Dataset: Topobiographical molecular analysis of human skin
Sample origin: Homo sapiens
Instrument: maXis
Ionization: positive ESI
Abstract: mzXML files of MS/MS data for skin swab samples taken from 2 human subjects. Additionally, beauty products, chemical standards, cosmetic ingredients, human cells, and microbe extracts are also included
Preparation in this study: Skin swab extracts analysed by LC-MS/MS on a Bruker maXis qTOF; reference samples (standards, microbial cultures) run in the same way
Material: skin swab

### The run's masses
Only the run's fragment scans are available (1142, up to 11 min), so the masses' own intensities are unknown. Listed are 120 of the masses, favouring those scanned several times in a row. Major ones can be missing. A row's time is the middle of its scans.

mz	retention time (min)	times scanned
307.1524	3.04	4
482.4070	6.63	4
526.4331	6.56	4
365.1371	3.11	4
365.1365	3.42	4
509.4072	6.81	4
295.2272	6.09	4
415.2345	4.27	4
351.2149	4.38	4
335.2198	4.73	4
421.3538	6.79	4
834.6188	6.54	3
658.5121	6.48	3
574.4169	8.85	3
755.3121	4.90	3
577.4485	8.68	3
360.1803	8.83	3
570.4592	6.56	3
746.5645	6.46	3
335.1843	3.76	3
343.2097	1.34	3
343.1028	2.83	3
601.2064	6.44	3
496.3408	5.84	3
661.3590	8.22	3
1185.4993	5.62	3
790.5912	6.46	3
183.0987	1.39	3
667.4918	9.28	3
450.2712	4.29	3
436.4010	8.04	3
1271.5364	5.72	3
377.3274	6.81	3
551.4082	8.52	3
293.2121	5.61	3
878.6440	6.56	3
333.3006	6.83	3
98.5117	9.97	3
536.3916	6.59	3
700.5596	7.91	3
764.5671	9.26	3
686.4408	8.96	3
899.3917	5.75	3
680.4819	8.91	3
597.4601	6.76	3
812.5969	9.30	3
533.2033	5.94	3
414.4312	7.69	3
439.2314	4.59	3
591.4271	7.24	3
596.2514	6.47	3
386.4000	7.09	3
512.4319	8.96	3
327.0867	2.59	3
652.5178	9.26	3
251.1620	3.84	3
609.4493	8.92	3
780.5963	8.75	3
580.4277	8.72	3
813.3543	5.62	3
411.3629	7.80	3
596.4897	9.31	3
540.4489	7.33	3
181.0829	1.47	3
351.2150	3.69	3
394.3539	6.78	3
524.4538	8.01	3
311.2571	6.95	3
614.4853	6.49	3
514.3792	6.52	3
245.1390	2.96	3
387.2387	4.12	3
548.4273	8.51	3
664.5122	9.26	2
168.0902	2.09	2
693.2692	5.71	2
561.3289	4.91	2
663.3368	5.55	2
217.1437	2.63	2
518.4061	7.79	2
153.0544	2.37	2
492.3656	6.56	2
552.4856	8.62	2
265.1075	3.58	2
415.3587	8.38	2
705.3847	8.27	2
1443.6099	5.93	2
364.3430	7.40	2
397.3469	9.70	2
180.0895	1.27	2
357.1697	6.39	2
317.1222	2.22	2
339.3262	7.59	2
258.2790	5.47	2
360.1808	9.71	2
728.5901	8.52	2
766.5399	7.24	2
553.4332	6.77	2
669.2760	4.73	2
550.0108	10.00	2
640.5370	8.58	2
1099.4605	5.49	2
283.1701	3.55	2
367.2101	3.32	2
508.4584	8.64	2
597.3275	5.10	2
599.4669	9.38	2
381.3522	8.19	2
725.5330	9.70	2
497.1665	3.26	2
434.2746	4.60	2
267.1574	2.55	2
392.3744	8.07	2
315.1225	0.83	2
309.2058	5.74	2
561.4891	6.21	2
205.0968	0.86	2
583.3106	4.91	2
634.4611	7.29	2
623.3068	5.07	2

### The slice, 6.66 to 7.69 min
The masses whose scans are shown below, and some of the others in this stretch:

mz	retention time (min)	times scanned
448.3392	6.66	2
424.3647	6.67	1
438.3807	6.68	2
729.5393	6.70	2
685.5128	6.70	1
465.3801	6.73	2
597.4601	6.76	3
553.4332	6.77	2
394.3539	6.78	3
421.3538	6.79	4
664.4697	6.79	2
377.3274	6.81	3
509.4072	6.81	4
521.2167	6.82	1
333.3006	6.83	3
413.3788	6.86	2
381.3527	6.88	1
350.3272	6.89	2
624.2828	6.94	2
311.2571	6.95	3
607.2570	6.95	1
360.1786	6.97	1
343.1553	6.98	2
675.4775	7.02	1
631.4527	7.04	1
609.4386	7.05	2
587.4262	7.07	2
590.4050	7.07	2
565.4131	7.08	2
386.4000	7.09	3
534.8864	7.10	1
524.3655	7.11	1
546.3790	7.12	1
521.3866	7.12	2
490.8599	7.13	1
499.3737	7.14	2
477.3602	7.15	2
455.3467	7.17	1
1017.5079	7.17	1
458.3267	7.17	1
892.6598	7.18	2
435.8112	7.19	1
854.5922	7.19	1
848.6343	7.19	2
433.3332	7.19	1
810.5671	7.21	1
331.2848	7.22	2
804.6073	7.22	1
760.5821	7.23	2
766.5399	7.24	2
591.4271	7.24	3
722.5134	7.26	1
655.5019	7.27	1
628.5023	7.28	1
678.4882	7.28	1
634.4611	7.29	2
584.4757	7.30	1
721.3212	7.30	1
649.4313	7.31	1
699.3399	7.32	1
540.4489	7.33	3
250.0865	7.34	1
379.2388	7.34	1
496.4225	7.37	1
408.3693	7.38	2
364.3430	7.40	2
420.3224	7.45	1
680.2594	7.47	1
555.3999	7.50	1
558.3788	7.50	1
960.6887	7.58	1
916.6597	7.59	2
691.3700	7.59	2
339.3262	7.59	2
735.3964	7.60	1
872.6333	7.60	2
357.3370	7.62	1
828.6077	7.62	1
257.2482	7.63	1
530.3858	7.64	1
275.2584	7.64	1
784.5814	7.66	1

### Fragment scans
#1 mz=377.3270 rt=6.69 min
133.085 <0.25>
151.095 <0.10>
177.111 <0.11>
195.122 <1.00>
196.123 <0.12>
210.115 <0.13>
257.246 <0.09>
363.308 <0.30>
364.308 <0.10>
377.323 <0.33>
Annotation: Ion C21H45O5+, likely [M+H]+ of C21H44O5; structure open.
Candidates for C21H44O5 [M+H]+, with the chance of each:
2-[2-[2-(2-tridecoxyethoxy)ethoxy]ethoxy]ethanol, CCCCCCCCCCCCCOCCOCCOCCOCCO (38%)
2-[2-[2-(2-tridecan-5-yloxyethoxy)ethoxy]ethoxy]ethanol, CCCCCCCCC(CCCC)OCCOCCOCCOCCO (6%)
2-[2-[2-(2-tridecan-6-yloxyethoxy)ethoxy]ethoxy]ethanol, CCCCCCCC(CCCCC)OCCOCCOCCOCCO (6%)
2-[2-[2-(2-tridecan-7-yloxyethoxy)ethoxy]ethoxy]ethanol, CCCCCCC(CCCCCC)OCCOCCOCCOCCO (6%)
none of these (44%)
Peak formulas, by exact mass:
377.323 C21H45O5+ (precursor)
363.308 C20H43O5+ (loss of CH2)
257.246 C16H33O2+
195.122 C8H19O5+
151.095 C6H15O4+

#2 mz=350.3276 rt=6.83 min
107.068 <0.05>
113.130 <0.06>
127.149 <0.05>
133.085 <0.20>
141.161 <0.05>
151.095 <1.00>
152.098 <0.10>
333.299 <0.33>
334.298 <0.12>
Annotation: [M+NH4]+ of C19H40O4; a weak lead is 2-[2-(2-tridecoxyethoxy)ethoxy]ethanol, CCCCCCCCCCCCCOCCOCCOCCO or something close to it.
Candidates for C19H40O4 [M+NH4]+, with the chance of each:
2-[2-(2-tridecoxyethoxy)ethoxy]ethanol, CCCCCCCCCCCCCOCCOCCOCCO (22%)
none of these (78%)
Peak formulas, by exact mass:
333.299 C19H41O4+ (loss of NH3)
151.095 C6H15O4+
127.149 C9H19+
113.130 C8H17+

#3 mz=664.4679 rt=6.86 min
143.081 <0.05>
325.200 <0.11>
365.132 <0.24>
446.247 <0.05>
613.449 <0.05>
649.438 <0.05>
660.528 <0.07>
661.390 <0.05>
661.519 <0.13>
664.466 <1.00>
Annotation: Best ion formula, uncertain: C34H66NO11+. This ion alone may not settle the call.

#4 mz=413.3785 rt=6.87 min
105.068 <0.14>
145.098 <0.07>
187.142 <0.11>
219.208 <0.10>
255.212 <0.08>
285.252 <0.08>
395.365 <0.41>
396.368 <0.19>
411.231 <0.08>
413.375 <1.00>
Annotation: The ion is C29H49O+.

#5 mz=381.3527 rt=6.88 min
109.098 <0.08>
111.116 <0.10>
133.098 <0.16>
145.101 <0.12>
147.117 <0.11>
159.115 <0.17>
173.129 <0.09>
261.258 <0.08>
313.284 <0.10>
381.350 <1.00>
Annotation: Best ion formula, uncertain: C28H45+. A better scan would help confirm this.
Peak formulas, by exact mass:
381.350 C28H45+ (precursor)
313.284 C23H37+ (loss of C5H8)
261.258 C19H33+
159.115 C12H15+
147.117 C11H15+
145.101 C11H13+
111.116 C8H15+

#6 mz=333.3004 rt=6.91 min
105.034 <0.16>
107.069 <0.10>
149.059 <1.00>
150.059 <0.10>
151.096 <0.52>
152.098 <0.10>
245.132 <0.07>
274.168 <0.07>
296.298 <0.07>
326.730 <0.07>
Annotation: Elutes with scan 2, and the two masses fit one molecule, C19H40O4, as [M+NH4]+ there and [M+H]+ here. That would make the ion C19H41O4+.

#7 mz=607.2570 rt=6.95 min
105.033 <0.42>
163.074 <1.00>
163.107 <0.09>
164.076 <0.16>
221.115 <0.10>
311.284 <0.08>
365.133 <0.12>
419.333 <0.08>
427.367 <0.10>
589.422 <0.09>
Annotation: Best ion formula, uncertain: C34H39O10+. This ion alone may not settle the call.
Peak formulas, by exact mass:
365.133 C22H21O5+
221.115 C13H17O3+
163.074 C10H11O2+
105.033 C7H5O+

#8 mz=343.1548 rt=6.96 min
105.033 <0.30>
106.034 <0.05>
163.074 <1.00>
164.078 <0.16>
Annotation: Ion C20H23O5+, likely [M+H]+ of C20H22O5; structure open. A better scan would help confirm this.
Candidates for C20H22O5 [M+H]+, with the chance of each:
Di(propylene glycol) dibenzoate, CC(COCC(C)OC(=O)c1ccccc1)OC(=O)c1ccccc1 (31%)
2-(2-benzoyloxypropoxy)propyl benzoate, CC(COC(=O)c1ccccc1)OCC(C)OC(=O)c1ccccc1 (15%)
3-(3-benzoyloxypropoxy)propyl benzoate, O=C(OCCCOCCCOC(=O)c1ccccc1)c1ccccc1 (7%)
none of these (47%)
Peak formulas, by exact mass:
163.074 C10H11O2+
105.033 C7H5O+

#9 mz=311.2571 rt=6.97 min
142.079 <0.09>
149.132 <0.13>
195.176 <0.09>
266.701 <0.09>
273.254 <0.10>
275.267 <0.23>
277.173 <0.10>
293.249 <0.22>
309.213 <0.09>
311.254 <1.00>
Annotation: Best ion formula, uncertain: C19H35O3+.

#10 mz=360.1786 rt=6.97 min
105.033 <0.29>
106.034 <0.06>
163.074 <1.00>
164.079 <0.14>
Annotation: [M+NH4]+ of C20H22O5; probably Di(propylene glycol) dibenzoate, CC(COCC(C)OC(=O)c1ccccc1)OC(=O)c1ccccc1 or a near isomer.
Candidates for C20H22O5 [M+NH4]+, with the chance of each:
Di(propylene glycol) dibenzoate, CC(COCC(C)OC(=O)c1ccccc1)OC(=O)c1ccccc1 (33%)
2-(2-benzoyloxypropoxy)propyl benzoate, CC(COC(=O)c1ccccc1)OCC(C)OC(=O)c1ccccc1 (14%)
2-(1-benzoyloxypropan-2-yloxy)propyl benzoate, CC(COC(=O)c1ccccc1)OC(C)COC(=O)c1ccccc1 (6%)
3-(3-benzoyloxypropoxy)propyl benzoate, O=C(OCCCOCCCOC(=O)c1ccccc1)c1ccccc1 (4%)
none of these (43%)
Peak formulas, by exact mass:
163.074 C10H11O2+
105.033 C7H5O+

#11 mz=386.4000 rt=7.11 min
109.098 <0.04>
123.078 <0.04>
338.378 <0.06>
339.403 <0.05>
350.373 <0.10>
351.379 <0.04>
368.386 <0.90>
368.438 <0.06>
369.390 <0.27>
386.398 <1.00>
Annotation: Best ion formula, uncertain: C24H52NO2+.
Peak formulas, by exact mass:
386.398 C24H52NO2+ (precursor)
368.386 C24H50NO+ (loss of H2O)
350.373 C24H48N+ (loss of 2 H2O)
338.378 C23H48N+ (loss of CH4O2)

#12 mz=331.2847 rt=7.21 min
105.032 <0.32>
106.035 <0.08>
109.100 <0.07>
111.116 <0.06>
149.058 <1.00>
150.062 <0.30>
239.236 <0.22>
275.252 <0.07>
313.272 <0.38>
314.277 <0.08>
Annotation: The ion is C19H39O4+. Much of the strong signal is not assigned to this ion.

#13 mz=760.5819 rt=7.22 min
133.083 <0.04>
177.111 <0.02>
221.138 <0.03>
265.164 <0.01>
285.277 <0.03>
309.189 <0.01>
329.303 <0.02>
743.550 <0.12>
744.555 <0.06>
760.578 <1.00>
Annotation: Best ion formula, uncertain: C38H82NO13+.
Candidates for C38H78O13 [M+NH4]+, with the chance of each:
CCCCCCCCCCCCCCOCCOCCOCCOCCOCCOCCOCCOCCOCCOCCOCCOCCO (37%)
none of these (63%)
Peak formulas, by exact mass:
760.578 C38H82NO13+ (precursor)
743.550 C38H79O13+ (loss of NH3)
329.303 C20H41O3+
309.189 C14H29O7+
285.277 C18H37O2+
265.164 C12H25O6+
221.138 C10H21O5+
177.111 C8H17O4+

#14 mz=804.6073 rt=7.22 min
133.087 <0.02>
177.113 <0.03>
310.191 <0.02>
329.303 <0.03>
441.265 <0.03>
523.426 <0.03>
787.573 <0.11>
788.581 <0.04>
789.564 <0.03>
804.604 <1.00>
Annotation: Best ion formula, uncertain: C40H86NO14+. Class: Organooxygen compounds. A better scan would help confirm this.
Peak formulas, by exact mass:
804.604 C40H86NO14+ (precursor)
787.573 C40H83O14+ (loss of NH3)
329.303 C20H41O3+
177.113 C8H17O4+
133.087 C6H13O3+

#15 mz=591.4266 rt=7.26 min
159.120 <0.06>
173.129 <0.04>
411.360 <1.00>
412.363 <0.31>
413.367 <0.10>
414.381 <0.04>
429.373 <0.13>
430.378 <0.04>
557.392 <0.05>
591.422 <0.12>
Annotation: [M+H]+ of C35H58O7; a weak lead is CCC(CCC(C)C1CCC2C3C(=O)C=C4CC(OC5OC(CO)C(O)C(O)C5O)CCC4(C)C3CCC12C)C(C)C or something close to it. Class: Steroids and steroid derivatives.
Peak formulas, by exact mass:
591.422 C35H59O7+ (precursor)
429.373 C29H49O2+
411.360 C29H47O+

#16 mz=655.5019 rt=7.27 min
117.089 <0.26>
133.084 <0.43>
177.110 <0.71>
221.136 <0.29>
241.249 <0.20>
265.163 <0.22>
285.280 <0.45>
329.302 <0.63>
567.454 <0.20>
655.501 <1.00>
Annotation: Ion C34H71O11+, likely [M+H]+ of C34H70O11; structure open.
Candidates for C34H70O11 [M+H]+, with the chance of each:
CCCCCCCCCCCCCCOCCOCCOCCOCCOCCOCCOCCOCCOCCOCCO (38%)
none of these (62%)
Peak formulas, by exact mass:
655.501 C34H71O11+ (precursor)
329.302 C20H41O3+
285.280 C18H37O2+
265.163 C12H25O6+
241.249 C16H33O+
221.136 C10H21O5+
177.110 C8H17O4+
133.084 C6H13O3+
117.089 C6H13O2+

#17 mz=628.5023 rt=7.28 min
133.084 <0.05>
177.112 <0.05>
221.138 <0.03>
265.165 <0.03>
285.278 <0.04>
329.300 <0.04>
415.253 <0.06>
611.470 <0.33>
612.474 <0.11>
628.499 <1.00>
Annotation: [M+NH4]+ of C32H66O10; a weak lead is CCCCCCCCCCCCCCOCCOCCOCCOCCOCCOCCOCCOCCOCCO or something close to it.
Peak formulas, by exact mass:
628.499 C32H70NO10+ (precursor)
611.470 C32H67O10+ (loss of NH3)
415.253 C18H39O10+
329.300 C20H41O3+
285.278 C18H37O2+
265.165 C12H25O6+
221.138 C10H21O5+
177.112 C8H17O4+
133.084 C6H13O3+

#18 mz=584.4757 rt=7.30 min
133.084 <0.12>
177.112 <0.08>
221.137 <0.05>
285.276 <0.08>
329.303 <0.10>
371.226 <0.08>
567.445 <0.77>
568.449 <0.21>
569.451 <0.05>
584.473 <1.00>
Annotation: [M+NH4]+ of C30H62O9; a weak lead is CCCCCCCCCCCCCCOCCOCCOCCOCCOCCOCCOCCOCCO or something close to it.
Peak formulas, by exact mass:
584.473 C30H66NO9+ (precursor)
567.445 C30H63O9+ (loss of NH3)
371.226 C16H35O9+
285.276 C18H37O2+
221.137 C10H21O5+
177.112 C8H17O4+
133.084 C6H13O3+

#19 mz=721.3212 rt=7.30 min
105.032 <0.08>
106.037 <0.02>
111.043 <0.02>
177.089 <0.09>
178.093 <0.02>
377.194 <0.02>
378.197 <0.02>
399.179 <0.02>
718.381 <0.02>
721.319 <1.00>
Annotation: Ion C38H50NaO12+, likely [M+Na]+ of C38H50O12; structure open.
Peak formulas, by exact mass:
721.319 C38H50NaO12+ (precursor)
111.043 C6H7O2+

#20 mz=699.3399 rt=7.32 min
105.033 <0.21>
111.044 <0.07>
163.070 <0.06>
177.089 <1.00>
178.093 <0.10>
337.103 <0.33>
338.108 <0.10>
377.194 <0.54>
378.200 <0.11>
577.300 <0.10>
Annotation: Elutes with scan 19, and together they fit one molecule, C38H50O12, as [M+Na]+ there and [M+H]+ here. The ion is then C38H51O12+.
Peak formulas, by exact mass:
577.300 C31H45O10+
377.194 C21H29O6+
177.089 C11H13O2+
111.044 C6H7O2+
105.033 C7H5O+

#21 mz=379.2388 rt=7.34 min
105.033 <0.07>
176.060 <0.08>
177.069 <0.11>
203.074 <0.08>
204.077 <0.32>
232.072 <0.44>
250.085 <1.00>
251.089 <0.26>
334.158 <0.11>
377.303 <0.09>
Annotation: Tentatively Octocrylene, CCCCC(CC)COC(=O)C(C#N)=C(c1ccccc1)c1ccccc1 (C24H27NO2, [M+NH4]+).
Candidates for C24H27NO2 [M+NH4]+, with the chance of each:
Octocrylene, CCCCC(CC)COC(=O)C(C#N)=C(c1ccccc1)c1ccccc1 (52%)
none of these (48%)
Peak formulas, by exact mass:
250.085 C16H12NO2+
204.077 C15H10N+
177.069 C14H9+
105.033 C7H5O+

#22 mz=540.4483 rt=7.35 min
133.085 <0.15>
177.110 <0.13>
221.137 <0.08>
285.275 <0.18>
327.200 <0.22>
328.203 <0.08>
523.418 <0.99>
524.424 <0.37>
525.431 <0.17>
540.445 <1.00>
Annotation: [M+NH4]+ of C28H58O8; a weak lead is CCCCCCCCCCCCCCOCCOCCOCCOCCOCCOCCOCCO or something close to it.
Peak formulas, by exact mass:
540.445 C28H62NO8+ (precursor)
523.418 C28H59O8+ (loss of NH3)
327.200 C14H31O8+
285.275 C18H37O2+

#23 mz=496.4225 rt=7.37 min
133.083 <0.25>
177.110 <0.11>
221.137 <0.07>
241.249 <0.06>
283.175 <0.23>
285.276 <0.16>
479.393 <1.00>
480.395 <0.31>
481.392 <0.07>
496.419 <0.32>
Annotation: [M+NH4]+ of C26H54O7; a weak lead is 3,6,9,12,15,18-Hexaoxadotriacontan-1-ol, CCCCCCCCCCCCCCOCCOCCOCCOCCOCCOCCO or something close to it.
Peak formulas, by exact mass:
496.419 C26H58NO7+ (precursor)
479.393 C26H55O7+ (loss of NH3)
283.175 C12H27O7+
241.249 C16H33O+

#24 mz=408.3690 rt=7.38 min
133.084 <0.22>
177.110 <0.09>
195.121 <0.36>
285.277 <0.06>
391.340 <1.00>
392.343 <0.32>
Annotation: [M+NH4]+ of C22H46O5; a weak lead is 2-[2-[2-(2-tetradecoxyethoxy)ethoxy]ethoxy]ethanol, CCCCCCCCCCCCCCOCCOCCOCCOCCO or something close to it.
Peak formulas, by exact mass:
391.340 C22H47O5+ (loss of NH3)
195.121 C8H19O5+

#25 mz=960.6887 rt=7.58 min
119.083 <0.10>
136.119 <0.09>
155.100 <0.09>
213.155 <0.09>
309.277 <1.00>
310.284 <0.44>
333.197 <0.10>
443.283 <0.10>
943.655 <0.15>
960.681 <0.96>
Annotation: Best ion formula, uncertain: C52H99NO12P+. This ion alone may not settle the call.
Peak formulas, by exact mass:
960.681 C52H99NO12P+ (precursor)
943.655 C52H96O12P+ (loss of NH3)
309.277 C20H37O2+
119.083 C9H11+

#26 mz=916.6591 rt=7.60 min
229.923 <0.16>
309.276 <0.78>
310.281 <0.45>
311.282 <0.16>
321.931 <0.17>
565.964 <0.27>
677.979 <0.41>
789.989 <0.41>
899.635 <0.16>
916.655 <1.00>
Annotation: Best ion formula, uncertain: C50H95NO11P+. This ion alone may not settle the call.

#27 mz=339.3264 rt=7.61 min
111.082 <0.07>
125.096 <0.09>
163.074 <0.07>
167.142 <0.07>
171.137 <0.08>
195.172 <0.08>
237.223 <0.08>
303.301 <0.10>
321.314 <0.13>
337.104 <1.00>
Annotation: Best ion formula, uncertain: C22H43O2+. Much of the strong signal is not assigned to this ion.

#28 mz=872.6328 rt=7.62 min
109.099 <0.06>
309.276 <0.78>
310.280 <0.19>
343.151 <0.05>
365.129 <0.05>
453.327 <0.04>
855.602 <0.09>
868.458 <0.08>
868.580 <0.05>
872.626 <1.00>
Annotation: Ion C44H90NO15+, likely [M+NH4]+ of C44H86O15; structure open. A better scan would help confirm this.
Candidates for C44H86O15 [M+NH4]+, with the chance of each:
CCCCCCCCC=CCCCCCCCC(=O)OCCOCCOCCOCCOCCOCCOCCOCCOCCOCCOCCOCCOCCO (in silico) (14%)
none of these (86%)
Peak formulas, by exact mass:
872.626 C44H90NO15+ (precursor)
855.602 C44H87O15+ (loss of NH3)
343.151 C20H23O5+
309.276 C20H37O2+
109.099 C8H13+

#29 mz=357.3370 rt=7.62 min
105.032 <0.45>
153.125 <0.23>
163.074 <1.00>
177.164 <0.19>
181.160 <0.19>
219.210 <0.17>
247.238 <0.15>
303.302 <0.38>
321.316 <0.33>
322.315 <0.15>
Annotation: Ion C22H45O3+, likely [M+H]+ of C22H44O3; structure open.

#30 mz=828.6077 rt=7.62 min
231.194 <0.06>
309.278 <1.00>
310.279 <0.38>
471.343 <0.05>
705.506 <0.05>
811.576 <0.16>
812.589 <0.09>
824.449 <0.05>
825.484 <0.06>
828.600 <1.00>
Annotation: [M+NH4]+ of C42H82O14; a weak lead is CCCCCCCCC=CCCCCCCCC(=O)OCCOCCOCCOCCOCCOCCOCCOCCOCCOCCOCCOCCO or something close to it. A better scan would help confirm this.
Peak formulas, by exact mass:
828.600 C42H86NO14+ (precursor)
811.576 C42H83O14+ (loss of NH3)
309.278 C20H37O2+
231.194 C13H27O3+

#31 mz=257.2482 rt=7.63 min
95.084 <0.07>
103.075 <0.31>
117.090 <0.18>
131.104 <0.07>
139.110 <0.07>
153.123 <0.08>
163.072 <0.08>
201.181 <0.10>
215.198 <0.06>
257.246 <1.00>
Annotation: Ion C16H33O2+, likely [M+H]+ of C16H32O2; structure open. Class: Fatty Acyls.
Candidates for C16H32O2 [M+H]+, with the chance of each:
Methyl pentadecanoate, CCCCCCCCCCCCCCC(=O)OC (46%)
none of these (54%)
Peak formulas, by exact mass:
257.246 C16H33O2+ (precursor)
215.198 C13H27O2+ (loss of C3H6)
139.110 C9H15O+
131.104 C7H15O2+
117.090 C6H13O2+
103.075 C5H11O2+
95.084 C7H11+

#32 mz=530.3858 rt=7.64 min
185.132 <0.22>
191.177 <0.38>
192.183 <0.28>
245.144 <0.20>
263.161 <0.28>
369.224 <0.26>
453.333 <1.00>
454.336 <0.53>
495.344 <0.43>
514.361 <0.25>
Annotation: Best ion formula, uncertain: C32H52NO5+.
Peak formulas, by exact mass:
495.344 C32H47O4+ (loss of H2O + NH3)
453.333 C30H45O3+ (loss of C2H7NO2)
263.161 C16H23O3+
191.177 C14H23+
185.132 C14H17+

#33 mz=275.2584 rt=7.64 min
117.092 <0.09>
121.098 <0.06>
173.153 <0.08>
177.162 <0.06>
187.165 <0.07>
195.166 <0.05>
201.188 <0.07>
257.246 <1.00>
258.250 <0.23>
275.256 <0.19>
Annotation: Best ion formula, uncertain: C16H35O3+.
Peak formulas, by exact mass:
275.256 C16H35O3+ (precursor)
257.246 C16H33O2+ (loss of H2O)
177.162 C13H21+
173.153 C10H21O2+
117.092 C6H13O2+

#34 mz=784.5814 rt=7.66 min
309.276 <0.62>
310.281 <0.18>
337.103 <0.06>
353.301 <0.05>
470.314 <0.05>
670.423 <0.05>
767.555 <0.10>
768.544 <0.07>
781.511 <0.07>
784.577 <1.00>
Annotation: Ion C40H82NO13+, likely [M+NH4]+ of C40H78O13; structure open. A better scan would help confirm this.
Candidates for C40H78O13 [M+NH4]+, with the chance of each:
CCCCCCCCC=CCCCCCCCC(=O)OCCOCCOCCOCCOCCOCCOCCOCCOCCOCCOCCO (in silico) (15%)
none of these (85%)
Peak formulas, by exact mass:
784.577 C40H82NO13+ (precursor)
768.544 C39H78NO13+ (loss of CH4)
767.555 C40H79O13+ (loss of NH3)
353.301 C22H41O3+
309.276 C20H37O2+

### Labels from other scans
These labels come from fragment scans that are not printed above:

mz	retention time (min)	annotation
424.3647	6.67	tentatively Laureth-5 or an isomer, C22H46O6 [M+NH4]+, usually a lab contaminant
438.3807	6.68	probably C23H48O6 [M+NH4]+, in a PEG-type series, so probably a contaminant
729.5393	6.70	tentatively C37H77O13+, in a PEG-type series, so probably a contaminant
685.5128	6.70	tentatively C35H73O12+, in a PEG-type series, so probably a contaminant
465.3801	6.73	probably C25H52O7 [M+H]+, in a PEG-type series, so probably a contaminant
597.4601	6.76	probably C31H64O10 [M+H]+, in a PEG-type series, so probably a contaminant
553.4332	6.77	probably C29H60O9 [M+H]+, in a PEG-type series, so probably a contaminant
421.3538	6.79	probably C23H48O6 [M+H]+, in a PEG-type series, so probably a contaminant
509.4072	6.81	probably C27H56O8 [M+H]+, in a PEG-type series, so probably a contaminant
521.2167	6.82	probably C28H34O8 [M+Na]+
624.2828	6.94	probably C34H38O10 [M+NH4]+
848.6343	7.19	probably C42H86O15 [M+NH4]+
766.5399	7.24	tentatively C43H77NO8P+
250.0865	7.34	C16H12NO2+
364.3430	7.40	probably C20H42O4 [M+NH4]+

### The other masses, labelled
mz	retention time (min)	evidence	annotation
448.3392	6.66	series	probably an ethoxylated polymer, one of a series with steps of C2H4O
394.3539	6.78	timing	probably [M+NH4]+ of the molecule that gives 377.3274 (C21H44O5), in a PEG-type series, so probably a contaminant
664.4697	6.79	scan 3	tentatively C34H66NO11+
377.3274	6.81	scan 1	probably C21H44O5 [M+H]+, in a PEG-type series, so probably a contaminant
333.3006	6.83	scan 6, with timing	probably [M+H]+ of the molecule that gives 350.3272 (tentatively 2-[2-(2-tridecoxyethoxy)ethoxy]ethanol or an isomer), usually a lab contaminant
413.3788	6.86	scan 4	probably C29H49O+
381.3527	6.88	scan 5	tentatively C28H45+
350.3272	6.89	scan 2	tentatively 2-[2-(2-tridecoxyethoxy)ethoxy]ethanol or an isomer, C19H40O4 [M+NH4]+, usually a lab contaminant
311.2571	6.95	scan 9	tentatively C19H35O3+
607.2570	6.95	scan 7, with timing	probably [M+H]+ of the molecule that gives 624.2828 (C34H38O10)
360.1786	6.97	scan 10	likely Di(propylene glycol) dibenzoate or an isomer, C20H22O5 [M+NH4]+, usually a lab contaminant
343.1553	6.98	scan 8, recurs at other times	probably C20H22O5 [M+H]+ (perhaps background, or a peak's tail)
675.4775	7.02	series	probably an ethoxylated polymer, one of a series with steps of C2H4O
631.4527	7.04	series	probably an ethoxylated polymer, one of a series with steps of C2H4O
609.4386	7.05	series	probably an ethoxylated polymer, one of a series with steps of C2H4O
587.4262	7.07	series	probably an ethoxylated polymer, one of a series with steps of C2H4O
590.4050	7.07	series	probably an ethoxylated polymer, one of a series with steps of C2H4O
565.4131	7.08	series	probably an ethoxylated polymer, one of a series with steps of C2H4O
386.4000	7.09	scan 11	tentatively C24H52NO2+
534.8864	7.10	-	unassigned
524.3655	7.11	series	probably an ethoxylated polymer, one of a series with steps of C2H4O
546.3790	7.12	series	probably an ethoxylated polymer, one of a series with steps of C2H4O
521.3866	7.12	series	probably an ethoxylated polymer, one of a series with steps of C2H4O
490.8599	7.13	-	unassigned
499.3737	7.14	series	probably an ethoxylated polymer, one of a series with steps of C2H4O
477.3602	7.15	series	probably an ethoxylated polymer, one of a series with steps of C2H4O
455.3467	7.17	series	probably an ethoxylated polymer, one of a series with steps of C2H4O
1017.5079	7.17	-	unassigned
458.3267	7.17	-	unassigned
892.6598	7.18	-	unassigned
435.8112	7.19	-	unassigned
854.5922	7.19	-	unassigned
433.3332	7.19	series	probably an ethoxylated polymer, one of a series with steps of C2H4O
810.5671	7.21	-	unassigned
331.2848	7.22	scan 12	probably C19H39O4+ (the spectrum may be mixed)
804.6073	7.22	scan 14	tentatively C40H86NO14+
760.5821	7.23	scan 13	tentatively C38H82NO13+
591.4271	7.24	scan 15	tentatively CCC(CCC(C)C1CCC2C3C(=O)C=C4CC(OC5OC(CO)C(O)C(O)C5O)CCC4(C)C3CCC12C)C(C)C or an isomer, C35H58O7 [M+H]+
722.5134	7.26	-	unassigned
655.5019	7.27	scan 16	probably C34H70O11 [M+H]+
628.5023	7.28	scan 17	tentatively CCCCCCCCCCCCCCOCCOCCOCCOCCOCCOCCOCCOCCOCCO or an isomer, C32H66O10 [M+NH4]+, usually a lab contaminant
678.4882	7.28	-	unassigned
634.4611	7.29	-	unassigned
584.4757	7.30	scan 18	tentatively CCCCCCCCCCCCCCOCCOCCOCCOCCOCCOCCOCCOCCO or an isomer, C30H62O9 [M+NH4]+, usually a lab contaminant
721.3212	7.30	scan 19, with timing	probably [M+Na]+ of the molecule that gives 699.3399 (C38H50O12)
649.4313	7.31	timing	probably [M+K]+ of the molecule that gives 628.5023 (tentatively CCCCCCCCCCCCCCOCCOCCOCCOCCOCCOCCOCCOCCOCCO or an isomer), usually a lab contaminant
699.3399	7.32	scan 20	probably C38H50O12 [M+H]+
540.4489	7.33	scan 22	tentatively CCCCCCCCCCCCCCOCCOCCOCCOCCOCCOCCOCCO or an isomer, C28H58O8 [M+NH4]+, usually a lab contaminant
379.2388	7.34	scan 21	tentatively Octocrylene, C24H27NO2 [M+NH4]+, usually a lab contaminant
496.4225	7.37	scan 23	tentatively 3,6,9,12,15,18-Hexaoxadotriacontan-1-ol or an isomer, C26H54O7 [M+NH4]+, usually a lab contaminant
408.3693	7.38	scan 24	tentatively 2-[2-[2-(2-tetradecoxyethoxy)ethoxy]ethoxy]ethanol or an isomer, C22H46O5 [M+NH4]+, usually a lab contaminant
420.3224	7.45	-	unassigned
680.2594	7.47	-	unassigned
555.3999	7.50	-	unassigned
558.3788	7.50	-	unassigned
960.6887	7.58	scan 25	tentatively C52H99NO12P+
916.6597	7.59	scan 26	tentatively C50H95NO11P+
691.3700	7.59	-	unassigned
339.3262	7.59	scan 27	tentatively C22H43O2+ (the spectrum may be mixed)
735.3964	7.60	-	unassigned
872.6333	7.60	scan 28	probably C44H86O15 [M+NH4]+
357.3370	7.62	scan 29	probably C22H44O3 [M+H]+
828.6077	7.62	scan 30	tentatively CCCCCCCCC=CCCCCCCCC(=O)OCCOCCOCCOCCOCCOCCOCCOCCOCCOCCOCCOCCO or an isomer, C42H82O14 [M+NH4]+, usually a lab contaminant
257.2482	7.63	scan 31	probably C16H32O2 [M+H]+
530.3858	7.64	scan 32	tentatively C32H52NO5+
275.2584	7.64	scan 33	tentatively C16H35O3+
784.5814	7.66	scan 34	probably C40H78O13 [M+NH4]+

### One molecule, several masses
- At 6.81 min, 2 masses probably come from one molecule, C21H44O5, in a PEG-type series, so probably a contaminant: 377.3274 [M+H]+ and 394.3539 [M+NH4]+.
- At 6.89 min, 2 masses probably come from one molecule, tentatively 2-[2-(2-tridecoxyethoxy)ethoxy]ethanol or an isomer (C19H40O4), usually a lab contaminant: 350.3272 [M+NH4]+ and 333.3006 [M+H]+.
- At 6.94 min, 2 masses probably come from one molecule, C34H38O10: 624.2828 [M+NH4]+ and 607.2570 [M+H]+.
- At 7.28 min, 2 masses probably come from one molecule, tentatively CCCCCCCCCCCCCCOCCOCCOCCOCCOCCOCCOCCOCCOCCO or an isomer (C32H66O10), usually a lab contaminant: 628.5023 [M+NH4]+ and 649.4313 [M+K]+.
- At 7.32 min, 2 masses probably come from one molecule, C38H50O12: 699.3399 [M+H]+ and 721.3212 [M+Na]+.